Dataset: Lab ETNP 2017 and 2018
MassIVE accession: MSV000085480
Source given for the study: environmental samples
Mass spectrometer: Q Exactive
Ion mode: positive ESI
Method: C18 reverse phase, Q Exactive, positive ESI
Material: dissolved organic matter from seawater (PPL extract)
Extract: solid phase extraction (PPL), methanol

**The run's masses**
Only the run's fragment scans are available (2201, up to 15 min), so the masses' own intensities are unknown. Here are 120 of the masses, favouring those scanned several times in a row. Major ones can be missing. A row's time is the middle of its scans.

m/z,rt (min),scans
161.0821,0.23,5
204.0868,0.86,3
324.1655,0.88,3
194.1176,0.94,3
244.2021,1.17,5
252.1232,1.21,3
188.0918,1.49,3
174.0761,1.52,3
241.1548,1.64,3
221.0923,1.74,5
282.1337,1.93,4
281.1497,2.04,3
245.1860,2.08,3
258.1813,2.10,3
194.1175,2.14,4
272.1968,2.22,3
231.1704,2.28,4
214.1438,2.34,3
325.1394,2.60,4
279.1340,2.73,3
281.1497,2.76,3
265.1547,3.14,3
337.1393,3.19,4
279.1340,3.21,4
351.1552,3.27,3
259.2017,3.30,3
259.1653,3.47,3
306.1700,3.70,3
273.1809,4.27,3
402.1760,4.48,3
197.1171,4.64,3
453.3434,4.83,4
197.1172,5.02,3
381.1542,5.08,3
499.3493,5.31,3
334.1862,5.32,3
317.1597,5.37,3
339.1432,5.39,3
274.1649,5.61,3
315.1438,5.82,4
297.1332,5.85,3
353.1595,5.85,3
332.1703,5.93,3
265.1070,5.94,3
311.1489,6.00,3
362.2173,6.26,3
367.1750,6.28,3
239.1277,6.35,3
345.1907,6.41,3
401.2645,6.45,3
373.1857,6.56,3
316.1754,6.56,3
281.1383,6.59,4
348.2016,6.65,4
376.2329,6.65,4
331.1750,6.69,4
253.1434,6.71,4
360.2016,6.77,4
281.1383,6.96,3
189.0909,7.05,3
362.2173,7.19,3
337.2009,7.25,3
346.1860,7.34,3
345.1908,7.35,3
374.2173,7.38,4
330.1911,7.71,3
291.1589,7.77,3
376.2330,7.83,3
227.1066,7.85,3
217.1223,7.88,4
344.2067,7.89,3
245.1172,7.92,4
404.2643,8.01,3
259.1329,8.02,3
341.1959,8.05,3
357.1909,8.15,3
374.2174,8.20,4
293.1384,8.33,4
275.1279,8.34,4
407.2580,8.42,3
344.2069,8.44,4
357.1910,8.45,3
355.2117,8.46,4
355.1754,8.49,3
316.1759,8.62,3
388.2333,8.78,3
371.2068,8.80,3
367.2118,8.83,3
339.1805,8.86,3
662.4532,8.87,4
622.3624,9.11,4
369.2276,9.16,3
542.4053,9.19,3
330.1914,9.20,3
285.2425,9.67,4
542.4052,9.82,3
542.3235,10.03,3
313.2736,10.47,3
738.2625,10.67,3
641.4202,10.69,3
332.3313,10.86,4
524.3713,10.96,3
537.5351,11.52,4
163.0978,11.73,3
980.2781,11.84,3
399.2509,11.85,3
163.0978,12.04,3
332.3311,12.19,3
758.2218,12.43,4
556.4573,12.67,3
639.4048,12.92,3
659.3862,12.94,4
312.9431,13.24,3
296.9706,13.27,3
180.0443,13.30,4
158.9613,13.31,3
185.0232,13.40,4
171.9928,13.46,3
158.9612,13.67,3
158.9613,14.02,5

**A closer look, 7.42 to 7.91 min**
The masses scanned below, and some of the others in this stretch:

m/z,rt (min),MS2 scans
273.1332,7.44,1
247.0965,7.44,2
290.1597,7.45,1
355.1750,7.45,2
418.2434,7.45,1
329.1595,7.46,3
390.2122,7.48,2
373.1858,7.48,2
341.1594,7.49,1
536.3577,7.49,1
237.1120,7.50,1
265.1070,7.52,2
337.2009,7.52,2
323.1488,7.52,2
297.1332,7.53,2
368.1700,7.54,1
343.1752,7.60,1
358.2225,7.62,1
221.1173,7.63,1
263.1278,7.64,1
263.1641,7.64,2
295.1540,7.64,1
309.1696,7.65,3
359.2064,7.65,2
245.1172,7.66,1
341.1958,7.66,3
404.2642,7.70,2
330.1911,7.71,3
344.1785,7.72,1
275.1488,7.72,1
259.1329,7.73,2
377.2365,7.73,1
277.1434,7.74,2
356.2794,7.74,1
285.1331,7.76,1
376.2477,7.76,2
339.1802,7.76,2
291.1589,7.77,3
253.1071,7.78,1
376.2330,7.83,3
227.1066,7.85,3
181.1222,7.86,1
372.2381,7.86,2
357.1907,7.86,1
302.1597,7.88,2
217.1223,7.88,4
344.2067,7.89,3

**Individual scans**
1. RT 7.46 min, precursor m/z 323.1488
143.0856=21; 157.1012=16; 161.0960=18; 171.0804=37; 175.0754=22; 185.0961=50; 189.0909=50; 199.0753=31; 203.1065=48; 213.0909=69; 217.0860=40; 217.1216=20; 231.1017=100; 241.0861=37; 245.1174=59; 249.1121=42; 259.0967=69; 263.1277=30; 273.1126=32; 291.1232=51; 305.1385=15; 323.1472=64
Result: Ion formula C17H23O6+; adduct and structure open.
Fragment ions: m/z 143.0856 C11H11+; m/z 157.1012 C12H13+; m/z 161.0960 C11H13O+; m/z 171.0804 C12H11O+; m/z 175.0754 C11H11O2+; m/z 185.0961 C13H13O+; m/z 189.0909 C12H13O2+; m/z 203.1065 C13H15O2+; m/z 213.0909 C14H13O2+; m/z 217.0860 C13H13O3+; m/z 217.1216 C14H17O2+; m/z 231.1017 C14H15O3+; m/z 241.0861 C15H13O3+; m/z 245.1174 C15H17O3+; m/z 249.1121 C14H17O4+; m/z 259.0967 C15H15O4+; m/z 263.1277 C15H19O4+; m/z 273.1126 C16H17O4+; m/z 291.1232 C16H19O5+; m/z 305.1385 C17H21O5+; m/z 323.1472 C17H23O6+ precursor

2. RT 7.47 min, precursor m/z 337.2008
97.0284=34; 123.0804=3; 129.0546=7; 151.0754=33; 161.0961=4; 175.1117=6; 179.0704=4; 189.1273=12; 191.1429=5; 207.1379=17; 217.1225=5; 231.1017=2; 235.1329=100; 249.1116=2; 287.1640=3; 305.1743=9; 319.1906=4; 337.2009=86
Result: Likely formula C19H28O5 ([M+H]+, ion C19H29O5+).
Fragment ions: m/z 97.0284 C5H5O2+; m/z 129.0546 C6H9O3+; m/z 151.0754 C9H11O2+; m/z 175.1117 C12H15O+; m/z 179.0704 C10H11O3+; m/z 189.1273 C13H17O+; m/z 191.1429 C13H19O+; m/z 207.1379 C13H19O2+; m/z 217.1225 C14H17O2+; m/z 235.1329 C14H19O3+; m/z 305.1743 C18H25O4+; m/z 337.2009 C19H29O5+ precursor

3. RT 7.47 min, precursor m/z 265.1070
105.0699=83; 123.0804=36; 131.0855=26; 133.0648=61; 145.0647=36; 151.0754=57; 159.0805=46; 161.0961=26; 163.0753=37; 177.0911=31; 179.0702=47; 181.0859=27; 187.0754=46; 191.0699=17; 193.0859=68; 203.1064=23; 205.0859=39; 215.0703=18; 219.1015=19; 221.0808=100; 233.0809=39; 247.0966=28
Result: Ion formula C14H17O5+; adduct and structure open.
Fragment ions: m/z 105.0699 C8H9+; m/z 123.0804 C8H11O+; m/z 131.0855 C10H11+; m/z 133.0648 C9H9O+; m/z 145.0647 C10H9O+; m/z 151.0754 C9H11O2+; m/z 159.0805 C11H11O+; m/z 161.0961 C11H13O+; m/z 163.0753 C10H11O2+; m/z 177.0911 C11H13O2+; m/z 179.0702 C10H11O3+; m/z 181.0859 C10H13O3+; m/z 187.0754 C12H11O2+; m/z 191.0699 C11H11O3+; m/z 193.0859 C11H13O3+; m/z 203.1064 C13H15O2+; m/z 205.0859 C12H13O3+; m/z 215.0703 C13H11O3+; m/z 219.1015 C13H15O3+; m/z 221.0808 C12H13O4+; m/z 233.0809 C13H13O4+; m/z 247.0966 C14H15O4+

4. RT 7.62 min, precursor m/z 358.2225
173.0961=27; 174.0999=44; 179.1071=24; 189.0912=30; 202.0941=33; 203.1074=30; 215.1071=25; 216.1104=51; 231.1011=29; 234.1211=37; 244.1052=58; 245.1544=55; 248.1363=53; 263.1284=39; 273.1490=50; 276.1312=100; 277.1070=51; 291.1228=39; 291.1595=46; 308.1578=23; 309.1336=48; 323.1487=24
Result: Likely formula C18H28O6 ([M+NH4]+, ion C18H32NO6+). Some main peaks are unassigned, so the spectrum may be mixed.

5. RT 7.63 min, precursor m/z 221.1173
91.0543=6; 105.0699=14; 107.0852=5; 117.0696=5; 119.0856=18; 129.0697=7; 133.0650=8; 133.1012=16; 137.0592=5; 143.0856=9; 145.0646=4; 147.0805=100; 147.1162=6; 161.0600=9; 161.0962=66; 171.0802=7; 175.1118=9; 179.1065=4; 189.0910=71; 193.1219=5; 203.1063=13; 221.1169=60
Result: Ion formula C13H17O3+; adduct and structure open.
Fragment ions: m/z 91.0543 C7H7+; m/z 105.0699 C8H9+; m/z 107.0852 C8H11+; m/z 117.0696 C9H9+; m/z 119.0856 C9H11+; m/z 129.0697 C10H9+; m/z 133.0650 C9H9O+; m/z 133.1012 C10H13+; m/z 137.0592 C8H9O2+; m/z 143.0856 C11H11+; m/z 147.0805 C10H11O+; m/z 147.1162 C11H15+; m/z 161.0600 C10H9O2+; m/z 161.0962 C11H13O+; m/z 171.0802 C12H11O+; m/z 175.1118 C12H15O+; m/z 179.1065 C11H15O2+; m/z 189.0910 C12H13O2+; m/z 193.1219 C12H17O2+; m/z 203.1063 C13H15O2+; m/z 221.1169 C13H17O3+ precursor

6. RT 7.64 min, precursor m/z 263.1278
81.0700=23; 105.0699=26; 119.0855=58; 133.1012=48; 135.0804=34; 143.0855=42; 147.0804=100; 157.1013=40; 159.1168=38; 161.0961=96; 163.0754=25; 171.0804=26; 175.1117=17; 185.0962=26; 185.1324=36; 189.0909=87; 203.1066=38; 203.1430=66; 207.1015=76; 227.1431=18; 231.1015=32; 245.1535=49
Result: Ion formula probably C15H19O4+. May be an in-source fragment.
Fragment ions: m/z 81.0700 C6H9+; m/z 105.0699 C8H9+; m/z 119.0855 C9H11+; m/z 133.1012 C10H13+; m/z 135.0804 C9H11O+; m/z 143.0855 C11H11+; m/z 147.0804 C10H11O+; m/z 157.1013 C12H13+; m/z 159.1168 C12H15+; m/z 161.0961 C11H13O+; m/z 163.0754 C10H11O2+; m/z 171.0804 C12H11O+; m/z 175.1117 C12H15O+; m/z 185.0962 C13H13O+; m/z 185.1324 C14H17+; m/z 189.0909 C12H13O2+; m/z 203.1066 C13H15O2+; m/z 207.1015 C12H15O3+; m/z 231.1015 C14H15O3+

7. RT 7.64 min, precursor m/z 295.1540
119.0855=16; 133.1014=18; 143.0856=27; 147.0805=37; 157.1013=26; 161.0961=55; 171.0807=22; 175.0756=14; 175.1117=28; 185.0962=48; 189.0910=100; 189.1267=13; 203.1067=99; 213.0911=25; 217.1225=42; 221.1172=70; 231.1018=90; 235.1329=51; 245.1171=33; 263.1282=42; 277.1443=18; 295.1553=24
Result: Ion formula C16H23O5+; adduct and structure open.
Fragment ions: m/z 119.0855 C9H11+; m/z 133.1014 C10H13+; m/z 143.0856 C11H11+; m/z 147.0805 C10H11O+; m/z 157.1013 C12H13+; m/z 161.0961 C11H13O+; m/z 175.0756 C11H11O2+; m/z 175.1117 C12H15O+; m/z 185.0962 C13H13O+; m/z 189.0910 C12H13O2+; m/z 189.1267 C13H17O+; m/z 203.1067 C13H15O2+; m/z 213.0911 C14H13O2+; m/z 217.1225 C14H17O2+; m/z 221.1172 C13H17O3+; m/z 231.1018 C14H15O3+; m/z 235.1329 C14H19O3+; m/z 245.1171 C15H17O3+; m/z 263.1282 C15H19O4+; m/z 277.1443 C16H21O4+; m/z 295.1553 C16H23O5+ precursor

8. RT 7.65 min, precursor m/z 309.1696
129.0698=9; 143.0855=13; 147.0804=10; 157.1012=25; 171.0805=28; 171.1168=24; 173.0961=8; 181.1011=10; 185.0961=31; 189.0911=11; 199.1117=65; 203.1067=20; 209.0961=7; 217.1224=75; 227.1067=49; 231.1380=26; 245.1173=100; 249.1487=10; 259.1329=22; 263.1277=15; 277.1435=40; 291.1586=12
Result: Ion formula C17H25O5+; adduct and structure open.
Fragment ions: m/z 129.0698 C10H9+; m/z 143.0855 C11H11+; m/z 147.0804 C10H11O+; m/z 157.1012 C12H13+; m/z 171.1168 C13H15+; m/z 173.0961 C12H13O+; m/z 181.1011 C14H13+; m/z 189.0911 C12H13O2+; m/z 199.1117 C14H15O+; m/z 203.1067 C13H15O2+; m/z 209.0961 C15H13O+; m/z 217.1224 C14H17O2+; m/z 227.1067 C15H15O2+; m/z 231.1380 C15H19O2+; m/z 245.1173 C15H17O3+; m/z 249.1487 C15H21O3+; m/z 259.1329 C16H19O3+; m/z 263.1277 C15H19O4+; m/z 277.1435 C16H21O4+; m/z 291.1586 C17H23O4+

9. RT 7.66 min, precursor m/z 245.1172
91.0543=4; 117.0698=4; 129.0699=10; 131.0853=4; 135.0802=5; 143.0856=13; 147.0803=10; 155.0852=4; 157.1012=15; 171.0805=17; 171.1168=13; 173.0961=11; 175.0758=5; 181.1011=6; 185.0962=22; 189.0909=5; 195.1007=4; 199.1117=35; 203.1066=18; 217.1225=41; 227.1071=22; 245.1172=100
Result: Ion formula C15H17O3+; adduct and structure open. Class: Prenol lipids.
Fragment ions: m/z 91.0543 C7H7+; m/z 117.0698 C9H9+; m/z 129.0699 C10H9+; m/z 131.0853 C10H11+; m/z 135.0802 C9H11O+; m/z 143.0856 C11H11+; m/z 147.0803 C10H11O+; m/z 155.0852 C12H11+; m/z 157.1012 C12H13+; m/z 171.0805 C12H11O+; m/z 171.1168 C13H15+; m/z 173.0961 C12H13O+; m/z 175.0758 C11H11O2+; m/z 181.1011 C14H13+; m/z 185.0962 C13H13O+; m/z 189.0909 C12H13O2+; m/z 195.1007 C11H15O3+; m/z 199.1117 C14H15O+; m/z 203.1066 C13H15O2+; m/z 217.1225 C14H17O2+; m/z 227.1071 C15H15O2+; m/z 245.1172 C15H17O3+ precursor

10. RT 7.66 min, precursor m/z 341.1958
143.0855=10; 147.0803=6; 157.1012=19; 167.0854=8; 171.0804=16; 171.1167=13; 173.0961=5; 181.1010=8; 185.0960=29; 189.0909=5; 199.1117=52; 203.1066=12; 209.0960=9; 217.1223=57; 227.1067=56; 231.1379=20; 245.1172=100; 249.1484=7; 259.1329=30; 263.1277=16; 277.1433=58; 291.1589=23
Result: Likely formula C18H28O6 ([M+H]+, ion C18H29O6+).
Fragment ions: m/z 143.0855 C11H11+; m/z 147.0803 C10H11O+; m/z 157.1012 C12H13+; m/z 167.0854 C13H11+; m/z 171.0804 C12H11O+; m/z 171.1167 C13H15+; m/z 173.0961 C12H13O+; m/z 181.1010 C14H13+; m/z 185.0960 C13H13O+; m/z 209.0960 C15H13O+; m/z 227.1067 C15H15O2+; m/z 231.1379 C15H19O2+; m/z 245.1172 C15H17O3+; m/z 249.1484 C15H21O3+; m/z 259.1329 C16H19O3+; m/z 263.1277 C15H19O4+; m/z 277.1433 C16H21O4+; m/z 291.1589 C17H23O4+

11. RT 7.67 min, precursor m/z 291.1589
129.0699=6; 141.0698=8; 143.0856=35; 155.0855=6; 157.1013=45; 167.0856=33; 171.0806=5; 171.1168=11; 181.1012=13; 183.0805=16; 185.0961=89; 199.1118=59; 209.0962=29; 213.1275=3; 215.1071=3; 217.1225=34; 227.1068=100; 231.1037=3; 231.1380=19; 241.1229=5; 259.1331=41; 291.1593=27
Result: Ion formula C17H23O4+; adduct and structure open.
Fragment ions: m/z 129.0699 C10H9+; m/z 141.0698 C11H9+; m/z 143.0856 C11H11+; m/z 155.0855 C12H11+; m/z 157.1013 C12H13+; m/z 171.0806 C12H11O+; m/z 171.1168 C13H15+; m/z 181.1012 C14H13+; m/z 185.0961 C13H13O+; m/z 199.1118 C14H15O+; m/z 209.0962 C15H13O+; m/z 217.1225 C14H17O2+; m/z 227.1068 C15H15O2+; m/z 231.1380 C15H19O2+; m/z 241.1229 C16H17O2+; m/z 259.1331 C16H19O3+; m/z 291.1593 C17H23O4+ precursor

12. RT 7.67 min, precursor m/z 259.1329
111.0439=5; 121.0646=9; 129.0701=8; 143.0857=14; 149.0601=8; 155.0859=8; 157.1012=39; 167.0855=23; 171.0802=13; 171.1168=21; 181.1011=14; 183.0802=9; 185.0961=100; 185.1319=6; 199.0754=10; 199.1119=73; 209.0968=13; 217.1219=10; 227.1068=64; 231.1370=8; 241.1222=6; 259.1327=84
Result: Ion formula C16H19O3+; adduct and structure open.
Fragment ions: m/z 111.0439 C6H7O2+; m/z 121.0646 C8H9O+; m/z 129.0701 C10H9+; m/z 143.0857 C11H11+; m/z 149.0601 C9H9O2+; m/z 155.0859 C12H11+; m/z 157.1012 C12H13+; m/z 167.0855 C13H11+; m/z 171.0802 C12H11O+; m/z 171.1168 C13H15+; m/z 181.1011 C14H13+; m/z 183.0802 C13H11O+; m/z 185.0961 C13H13O+; m/z 185.1319 C14H17+; m/z 199.0754 C13H11O2+; m/z 199.1119 C14H15O+; m/z 209.0968 C15H13O+; m/z 217.1219 C14H17O2+; m/z 227.1068 C15H15O2+; m/z 241.1222 C16H17O2+; m/z 259.1327 C16H19O3+ precursor

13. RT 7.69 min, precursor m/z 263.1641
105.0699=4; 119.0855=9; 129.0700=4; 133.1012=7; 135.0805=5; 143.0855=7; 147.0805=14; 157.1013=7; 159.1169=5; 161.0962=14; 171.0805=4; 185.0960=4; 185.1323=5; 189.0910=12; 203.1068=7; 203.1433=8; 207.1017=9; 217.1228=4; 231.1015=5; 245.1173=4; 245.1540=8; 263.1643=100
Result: Ion formula C16H23O3+; adduct and structure open.
Fragment ions: m/z 105.0699 C8H9+; m/z 119.0855 C9H11+; m/z 129.0700 C10H9+; m/z 133.1012 C10H13+; m/z 135.0805 C9H11O+; m/z 143.0855 C11H11+; m/z 147.0805 C10H11O+; m/z 157.1013 C12H13+; m/z 159.1169 C12H15+; m/z 161.0962 C11H13O+; m/z 185.0960 C13H13O+; m/z 185.1323 C14H17+; m/z 189.0910 C12H13O2+; m/z 203.1068 C13H15O2+; m/z 203.1433 C14H19O+; m/z 207.1017 C12H15O3+; m/z 217.1228 C14H17O2+; m/z 245.1540 C16H21O2+; m/z 263.1643 C16H23O3+ precursor

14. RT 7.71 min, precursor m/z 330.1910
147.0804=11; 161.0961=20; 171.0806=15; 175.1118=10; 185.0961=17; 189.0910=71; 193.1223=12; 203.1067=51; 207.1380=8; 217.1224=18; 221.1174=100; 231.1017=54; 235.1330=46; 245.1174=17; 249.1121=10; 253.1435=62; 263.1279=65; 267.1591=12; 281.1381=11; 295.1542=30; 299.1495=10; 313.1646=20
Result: Likely formula C16H24O6 ([M+NH4]+, ion C16H28NO6+).
Fragment ions: m/z 147.0804 C10H11O+; m/z 161.0961 C11H13O+; m/z 171.0806 C12H11O+; m/z 175.1118 C12H15O+; m/z 185.0961 C13H13O+; m/z 193.1223 C12H17O2+; m/z 203.1067 C13H15O2+; m/z 207.1380 C13H19O2+; m/z 217.1224 C14H17O2+; m/z 221.1174 C13H17O3+; m/z 231.1017 C14H15O3+; m/z 235.1330 C14H19O3+; m/z 245.1174 C15H17O3+; m/z 249.1121 C14H17O4+; m/z 253.1435 C14H21O4+; m/z 263.1279 C15H19O4+; m/z 267.1591 C15H23O4+; m/z 281.1381 C15H21O5+; m/z 295.1542 C16H23O5+; m/z 299.1495 C15H23O6+; m/z 313.1646 C16H25O6+

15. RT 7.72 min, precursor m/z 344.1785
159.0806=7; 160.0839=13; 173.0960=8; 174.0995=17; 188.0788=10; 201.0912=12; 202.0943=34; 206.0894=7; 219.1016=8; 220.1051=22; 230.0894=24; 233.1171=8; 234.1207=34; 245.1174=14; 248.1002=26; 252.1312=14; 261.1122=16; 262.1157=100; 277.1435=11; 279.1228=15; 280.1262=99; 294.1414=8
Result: Ion formula probably C17H27O7+. What was isolated is the M+1 isotope of that ion.

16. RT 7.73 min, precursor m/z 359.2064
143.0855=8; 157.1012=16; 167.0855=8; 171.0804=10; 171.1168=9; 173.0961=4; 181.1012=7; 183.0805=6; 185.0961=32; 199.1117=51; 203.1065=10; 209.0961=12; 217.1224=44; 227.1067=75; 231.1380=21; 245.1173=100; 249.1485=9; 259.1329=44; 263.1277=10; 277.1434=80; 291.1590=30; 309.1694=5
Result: Likely formula C18H30O7 ([M+H]+, ion C18H31O7+).
Fragment ions: m/z 143.0855 C11H11+; m/z 157.1012 C12H13+; m/z 167.0855 C13H11+; m/z 171.0804 C12H11O+; m/z 171.1168 C13H15+; m/z 181.1012 C14H13+; m/z 183.0805 C13H11O+; m/z 185.0961 C13H13O+; m/z 227.1067 C15H15O2+; m/z 231.1380 C15H19O2+; m/z 245.1173 C15H17O3+; m/z 249.1485 C15H21O3+; m/z 259.1329 C16H19O3+; m/z 263.1277 C15H19O4+; m/z 277.1434 C16H21O4+; m/z 291.1590 C17H23O4+; m/z 309.1694 C17H25O5+

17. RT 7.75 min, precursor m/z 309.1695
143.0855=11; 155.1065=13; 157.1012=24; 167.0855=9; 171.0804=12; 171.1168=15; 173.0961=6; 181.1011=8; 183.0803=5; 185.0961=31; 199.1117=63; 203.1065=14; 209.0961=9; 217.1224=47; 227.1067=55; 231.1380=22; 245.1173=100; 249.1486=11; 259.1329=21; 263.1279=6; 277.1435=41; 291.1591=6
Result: Ion formula C17H25O5+; adduct and structure open.
Fragment ions: m/z 143.0855 C11H11+; m/z 155.1065 C9H15O2+; m/z 157.1012 C12H13+; m/z 167.0855 C13H11+; m/z 171.1168 C13H15+; m/z 173.0961 C12H13O+; m/z 181.1011 C14H13+; m/z 199.1117 C14H15O+; m/z 203.1065 C13H15O2+; m/z 209.0961 C15H13O+; m/z 217.1224 C14H17O2+; m/z 227.1067 C15H15O2+; m/z 231.1380 C15H19O2+; m/z 245.1173 C15H17O3+; m/z 249.1486 C15H21O3+; m/z 259.1329 C16H19O3+; m/z 263.1279 C15H19O4+; m/z 277.1435 C16H21O4+; m/z 291.1591 C17H23O4+

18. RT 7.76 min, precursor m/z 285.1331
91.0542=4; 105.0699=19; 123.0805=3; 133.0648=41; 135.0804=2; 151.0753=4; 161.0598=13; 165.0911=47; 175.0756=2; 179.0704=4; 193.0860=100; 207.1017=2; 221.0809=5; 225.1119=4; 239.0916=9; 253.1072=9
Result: Likely formula C14H20O6 ([M+H]+, ion C14H21O6+).
Fragment ions: m/z 91.0542 C7H7+; m/z 105.0699 C8H9+; m/z 133.0648 C9H9O+; m/z 165.0911 C10H13O2+; m/z 193.0860 C11H13O3+; m/z 221.0809 C12H13O4+; m/z 225.1119 C12H17O4+; m/z 239.0916 C12H15O5+; m/z 253.1072 C13H17O5+

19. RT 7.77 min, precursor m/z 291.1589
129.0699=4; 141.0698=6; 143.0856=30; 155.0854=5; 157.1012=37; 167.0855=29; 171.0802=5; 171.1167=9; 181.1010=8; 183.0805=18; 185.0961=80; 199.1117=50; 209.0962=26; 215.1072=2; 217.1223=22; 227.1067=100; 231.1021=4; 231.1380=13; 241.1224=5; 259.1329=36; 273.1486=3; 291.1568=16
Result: Ion formula C17H23O4+; adduct and structure open.
Fragment ions: m/z 129.0699 C10H9+; m/z 141.0698 C11H9+; m/z 143.0856 C11H11+; m/z 155.0854 C12H11+; m/z 157.1012 C12H13+; m/z 171.0802 C12H11O+; m/z 171.1167 C13H15+; m/z 181.1010 C14H13+; m/z 185.0961 C13H13O+; m/z 199.1117 C14H15O+; m/z 209.0962 C15H13O+; m/z 217.1223 C14H17O2+; m/z 227.1067 C15H15O2+; m/z 231.1380 C15H19O2+; m/z 241.1224 C16H17O2+; m/z 259.1329 C16H19O3+; m/z 291.1568 C17H23O4+ precursor

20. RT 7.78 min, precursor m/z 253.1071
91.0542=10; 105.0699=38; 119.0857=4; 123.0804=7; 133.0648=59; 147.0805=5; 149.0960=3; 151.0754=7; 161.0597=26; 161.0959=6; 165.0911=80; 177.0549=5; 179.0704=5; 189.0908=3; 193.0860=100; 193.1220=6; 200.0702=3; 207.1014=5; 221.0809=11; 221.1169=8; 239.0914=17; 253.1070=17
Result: Ion formula C13H17O5+; adduct and structure open.
Fragment ions: m/z 91.0542 C7H7+; m/z 105.0699 C8H9+; m/z 123.0804 C8H11O+; m/z 133.0648 C9H9O+; m/z 147.0805 C10H11O+; m/z 151.0754 C9H11O2+; m/z 161.0597 C10H9O2+; m/z 161.0959 C11H13O+; m/z 165.0911 C10H13O2+; m/z 177.0549 C10H9O3+; m/z 179.0704 C10H11O3+; m/z 193.0860 C11H13O3+; m/z 207.1014 C12H15O3+; m/z 221.0809 C12H13O4+; m/z 239.0914 C12H15O5+; m/z 253.1070 C13H17O5+ precursor

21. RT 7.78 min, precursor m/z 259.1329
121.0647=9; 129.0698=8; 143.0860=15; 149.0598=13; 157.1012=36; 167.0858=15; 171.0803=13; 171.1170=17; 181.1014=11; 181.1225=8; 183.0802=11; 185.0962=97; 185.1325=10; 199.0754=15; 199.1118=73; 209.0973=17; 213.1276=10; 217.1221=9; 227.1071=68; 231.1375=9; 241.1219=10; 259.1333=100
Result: Ion formula C16H19O3+; adduct and structure open.
Fragment ions: m/z 121.0647 C8H9O+; m/z 129.0698 C10H9+; m/z 143.0860 C11H11+; m/z 149.0598 C9H9O2+; m/z 157.1012 C12H13+; m/z 167.0858 C13H11+; m/z 171.0803 C12H11O+; m/z 171.1170 C13H15+; m/z 181.1014 C14H13+; m/z 183.0802 C13H11O+; m/z 185.0962 C13H13O+; m/z 185.1325 C14H17+; m/z 199.0754 C13H11O2+; m/z 199.1118 C14H15O+; m/z 213.1276 C15H17O+; m/z 217.1221 C14H17O2+; m/z 227.1071 C15H15O2+; m/z 231.1375 C15H19O2+; m/z 241.1219 C16H17O2+; m/z 259.1333 C16H19O3+ precursor

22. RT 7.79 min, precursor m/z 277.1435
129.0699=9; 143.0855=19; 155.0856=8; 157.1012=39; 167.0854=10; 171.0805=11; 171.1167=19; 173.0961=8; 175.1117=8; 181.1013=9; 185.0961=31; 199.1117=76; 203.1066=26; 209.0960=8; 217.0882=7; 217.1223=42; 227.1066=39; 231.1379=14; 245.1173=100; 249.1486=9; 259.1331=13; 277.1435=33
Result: Ion formula C16H21O4+; adduct and structure open.
Fragment ions: m/z 129.0699 C10H9+; m/z 143.0855 C11H11+; m/z 155.0856 C12H11+; m/z 157.1012 C12H13+; m/z 167.0854 C13H11+; m/z 171.0805 C12H11O+; m/z 171.1167 C13H15+; m/z 173.0961 C12H13O+; m/z 175.1117 C12H15O+; m/z 181.1013 C14H13+; m/z 185.0961 C13H13O+; m/z 199.1117 C14H15O+; m/z 203.1066 C13H15O2+; m/z 209.0960 C15H13O+; m/z 217.1223 C14H17O2+; m/z 227.1066 C15H15O2+; m/z 231.1379 C15H19O2+; m/z 245.1173 C15H17O3+; m/z 249.1486 C15H21O3+; m/z 259.1331 C16H19O3+; m/z 277.1435 C16H21O4+ precursor

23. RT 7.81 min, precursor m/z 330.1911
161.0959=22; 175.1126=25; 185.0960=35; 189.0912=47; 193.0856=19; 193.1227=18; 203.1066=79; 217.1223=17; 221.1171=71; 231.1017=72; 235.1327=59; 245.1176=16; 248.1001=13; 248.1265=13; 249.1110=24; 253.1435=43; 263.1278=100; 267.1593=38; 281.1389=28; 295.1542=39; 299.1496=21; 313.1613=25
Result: Likely formula C16H24O6 ([M+NH4]+, ion C16H28NO6+).
Fragment ions: m/z 161.0959 C11H13O+; m/z 175.1126 C12H15O+; m/z 185.0960 C13H13O+; m/z 193.1227 C12H17O2+; m/z 203.1066 C13H15O2+; m/z 217.1223 C14H17O2+; m/z 221.1171 C13H17O3+; m/z 231.1017 C14H15O3+; m/z 235.1327 C14H19O3+; m/z 245.1176 C15H17O3+; m/z 253.1435 C14H21O4+; m/z 263.1278 C15H19O4+; m/z 267.1593 C15H23O4+; m/z 281.1389 C15H21O5+; m/z 295.1542 C16H23O5+; m/z 299.1496 C15H23O6+

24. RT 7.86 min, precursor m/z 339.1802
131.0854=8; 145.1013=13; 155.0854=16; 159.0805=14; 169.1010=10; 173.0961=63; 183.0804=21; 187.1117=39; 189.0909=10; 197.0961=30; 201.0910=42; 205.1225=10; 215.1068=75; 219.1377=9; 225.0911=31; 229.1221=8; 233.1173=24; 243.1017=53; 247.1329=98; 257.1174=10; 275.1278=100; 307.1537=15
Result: Likely formula C18H26O6 ([M+H]+, ion C18H27O6+).
Fragment ions: m/z 131.0854 C10H11+; m/z 145.1013 C11H13+; m/z 155.0854 C12H11+; m/z 159.0805 C11H11O+; m/z 169.1010 C13H13+; m/z 173.0961 C12H13O+; m/z 183.0804 C13H11O+; m/z 187.1117 C13H15O+; m/z 189.0909 C12H13O2+; m/z 205.1225 C13H17O2+; m/z 219.1377 C14H19O2+; m/z 225.0911 C15H13O2+; m/z 229.1221 C15H17O2+; m/z 233.1173 C14H17O3+; m/z 243.1017 C15H15O3+; m/z 247.1329 C15H19O3+; m/z 257.1174 C16H17O3+; m/z 275.1278 C16H19O4+; m/z 307.1537 C17H23O5+

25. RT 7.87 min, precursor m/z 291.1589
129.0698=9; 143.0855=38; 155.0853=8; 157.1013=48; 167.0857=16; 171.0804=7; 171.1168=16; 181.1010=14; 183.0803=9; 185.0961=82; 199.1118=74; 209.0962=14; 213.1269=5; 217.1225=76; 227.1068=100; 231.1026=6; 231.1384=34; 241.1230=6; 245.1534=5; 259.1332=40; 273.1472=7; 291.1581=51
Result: Ion formula C17H23O4+; adduct and structure open.
Fragment ions: m/z 129.0698 C10H9+; m/z 143.0855 C11H11+; m/z 155.0853 C12H11+; m/z 157.1013 C12H13+; m/z 171.0804 C12H11O+; m/z 171.1168 C13H15+; m/z 181.1010 C14H13+; m/z 185.0961 C13H13O+; m/z 199.1118 C14H15O+; m/z 209.0962 C15H13O+; m/z 213.1269 C15H17O+; m/z 217.1225 C14H17O2+; m/z 227.1068 C15H15O2+; m/z 231.1026 C14H15O3+; m/z 231.1384 C15H19O2+; m/z 241.1230 C16H17O2+; m/z 245.1534 C16H21O2+; m/z 259.1332 C16H19O3+; m/z 291.1581 C17H23O4+ precursor

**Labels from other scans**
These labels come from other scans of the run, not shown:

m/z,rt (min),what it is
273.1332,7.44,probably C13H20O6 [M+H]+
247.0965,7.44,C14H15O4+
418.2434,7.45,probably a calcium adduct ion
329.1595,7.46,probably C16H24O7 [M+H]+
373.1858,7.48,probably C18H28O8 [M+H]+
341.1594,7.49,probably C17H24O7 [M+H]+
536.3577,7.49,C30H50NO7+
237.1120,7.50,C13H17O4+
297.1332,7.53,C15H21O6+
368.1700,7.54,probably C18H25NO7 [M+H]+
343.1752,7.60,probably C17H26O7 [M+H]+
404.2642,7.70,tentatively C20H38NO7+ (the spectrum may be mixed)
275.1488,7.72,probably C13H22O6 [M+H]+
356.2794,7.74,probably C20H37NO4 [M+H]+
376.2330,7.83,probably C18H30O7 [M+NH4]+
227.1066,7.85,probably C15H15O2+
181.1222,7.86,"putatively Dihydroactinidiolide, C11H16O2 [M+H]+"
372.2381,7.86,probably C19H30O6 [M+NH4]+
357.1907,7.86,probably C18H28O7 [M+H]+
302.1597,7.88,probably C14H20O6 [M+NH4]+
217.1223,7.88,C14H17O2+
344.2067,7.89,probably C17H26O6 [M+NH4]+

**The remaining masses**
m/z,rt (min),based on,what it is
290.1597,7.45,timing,probably [M+NH4]+ of the molecule that gives 273.1332 (C13H20O6)
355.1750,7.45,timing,probably [M+H-H2O]+ of the molecule that gives 373.1858 (C18H28O8)
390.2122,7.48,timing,probably [M+NH4]+ of the molecule that gives 373.1858 (C18H28O8)
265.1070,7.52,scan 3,C14H17O5+
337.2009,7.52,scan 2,probably C19H28O5 [M+H]+
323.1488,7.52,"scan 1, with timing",probably [M+H-H2O]+ of the molecule that gives 341.1594 (C17H24O7)
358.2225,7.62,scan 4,probably C18H28O6 [M+NH4]+ (the spectrum may be mixed)
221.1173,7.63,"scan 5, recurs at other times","C13H17O3+ (perhaps background, or a peak's tail)"
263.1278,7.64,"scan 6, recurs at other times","tentatively C15H19O4+ (perhaps background, or a peak's tail)"
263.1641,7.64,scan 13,C16H23O3+
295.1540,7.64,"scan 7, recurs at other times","C16H23O5+ (perhaps background, or a peak's tail)"
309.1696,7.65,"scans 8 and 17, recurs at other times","C17H25O5+ (perhaps background, or a peak's tail)"
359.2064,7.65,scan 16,probably C18H30O7 [M+H]+
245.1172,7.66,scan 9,C15H17O3+
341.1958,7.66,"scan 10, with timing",probably [M+H-H2O]+ of the molecule that gives 359.2064 (C18H30O7)
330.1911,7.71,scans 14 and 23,probably C16H24O6 [M+NH4]+
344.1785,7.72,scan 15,perhaps an isotope peak of C17H27O7+
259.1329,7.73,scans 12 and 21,C16H19O3+
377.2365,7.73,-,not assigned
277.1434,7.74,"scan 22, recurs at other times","C16H21O4+ (perhaps background, or a peak's tail)"
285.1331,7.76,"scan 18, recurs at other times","probably C14H20O6 [M+H]+ (perhaps background, or a peak's tail)"
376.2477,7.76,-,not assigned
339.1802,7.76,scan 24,probably C18H26O6 [M+H]+
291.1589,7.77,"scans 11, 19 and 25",C17H23O4+
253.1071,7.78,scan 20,C13H17O5+

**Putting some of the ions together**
- At 7.44 min, 2 masses probably come from one molecule, C13H20O6: 273.1332 [M+H]+ and 290.1597 [M+NH4]+.
- At 7.48 min, 3 masses probably come from one molecule, C18H28O8: 373.1858 [M+H]+, 390.2122 [M+NH4]+ and 355.1750 [M+H-H2O]+.
- At 7.49 min, 2 masses probably come from one molecule, C17H24O7: 341.1594 [M+H]+ and 323.1488 [M+H-H2O]+.
- At 7.65 min, 2 masses probably come from one molecule, C18H30O7: 359.2064 [M+H]+ and 341.1958 [M+H-H2O]+.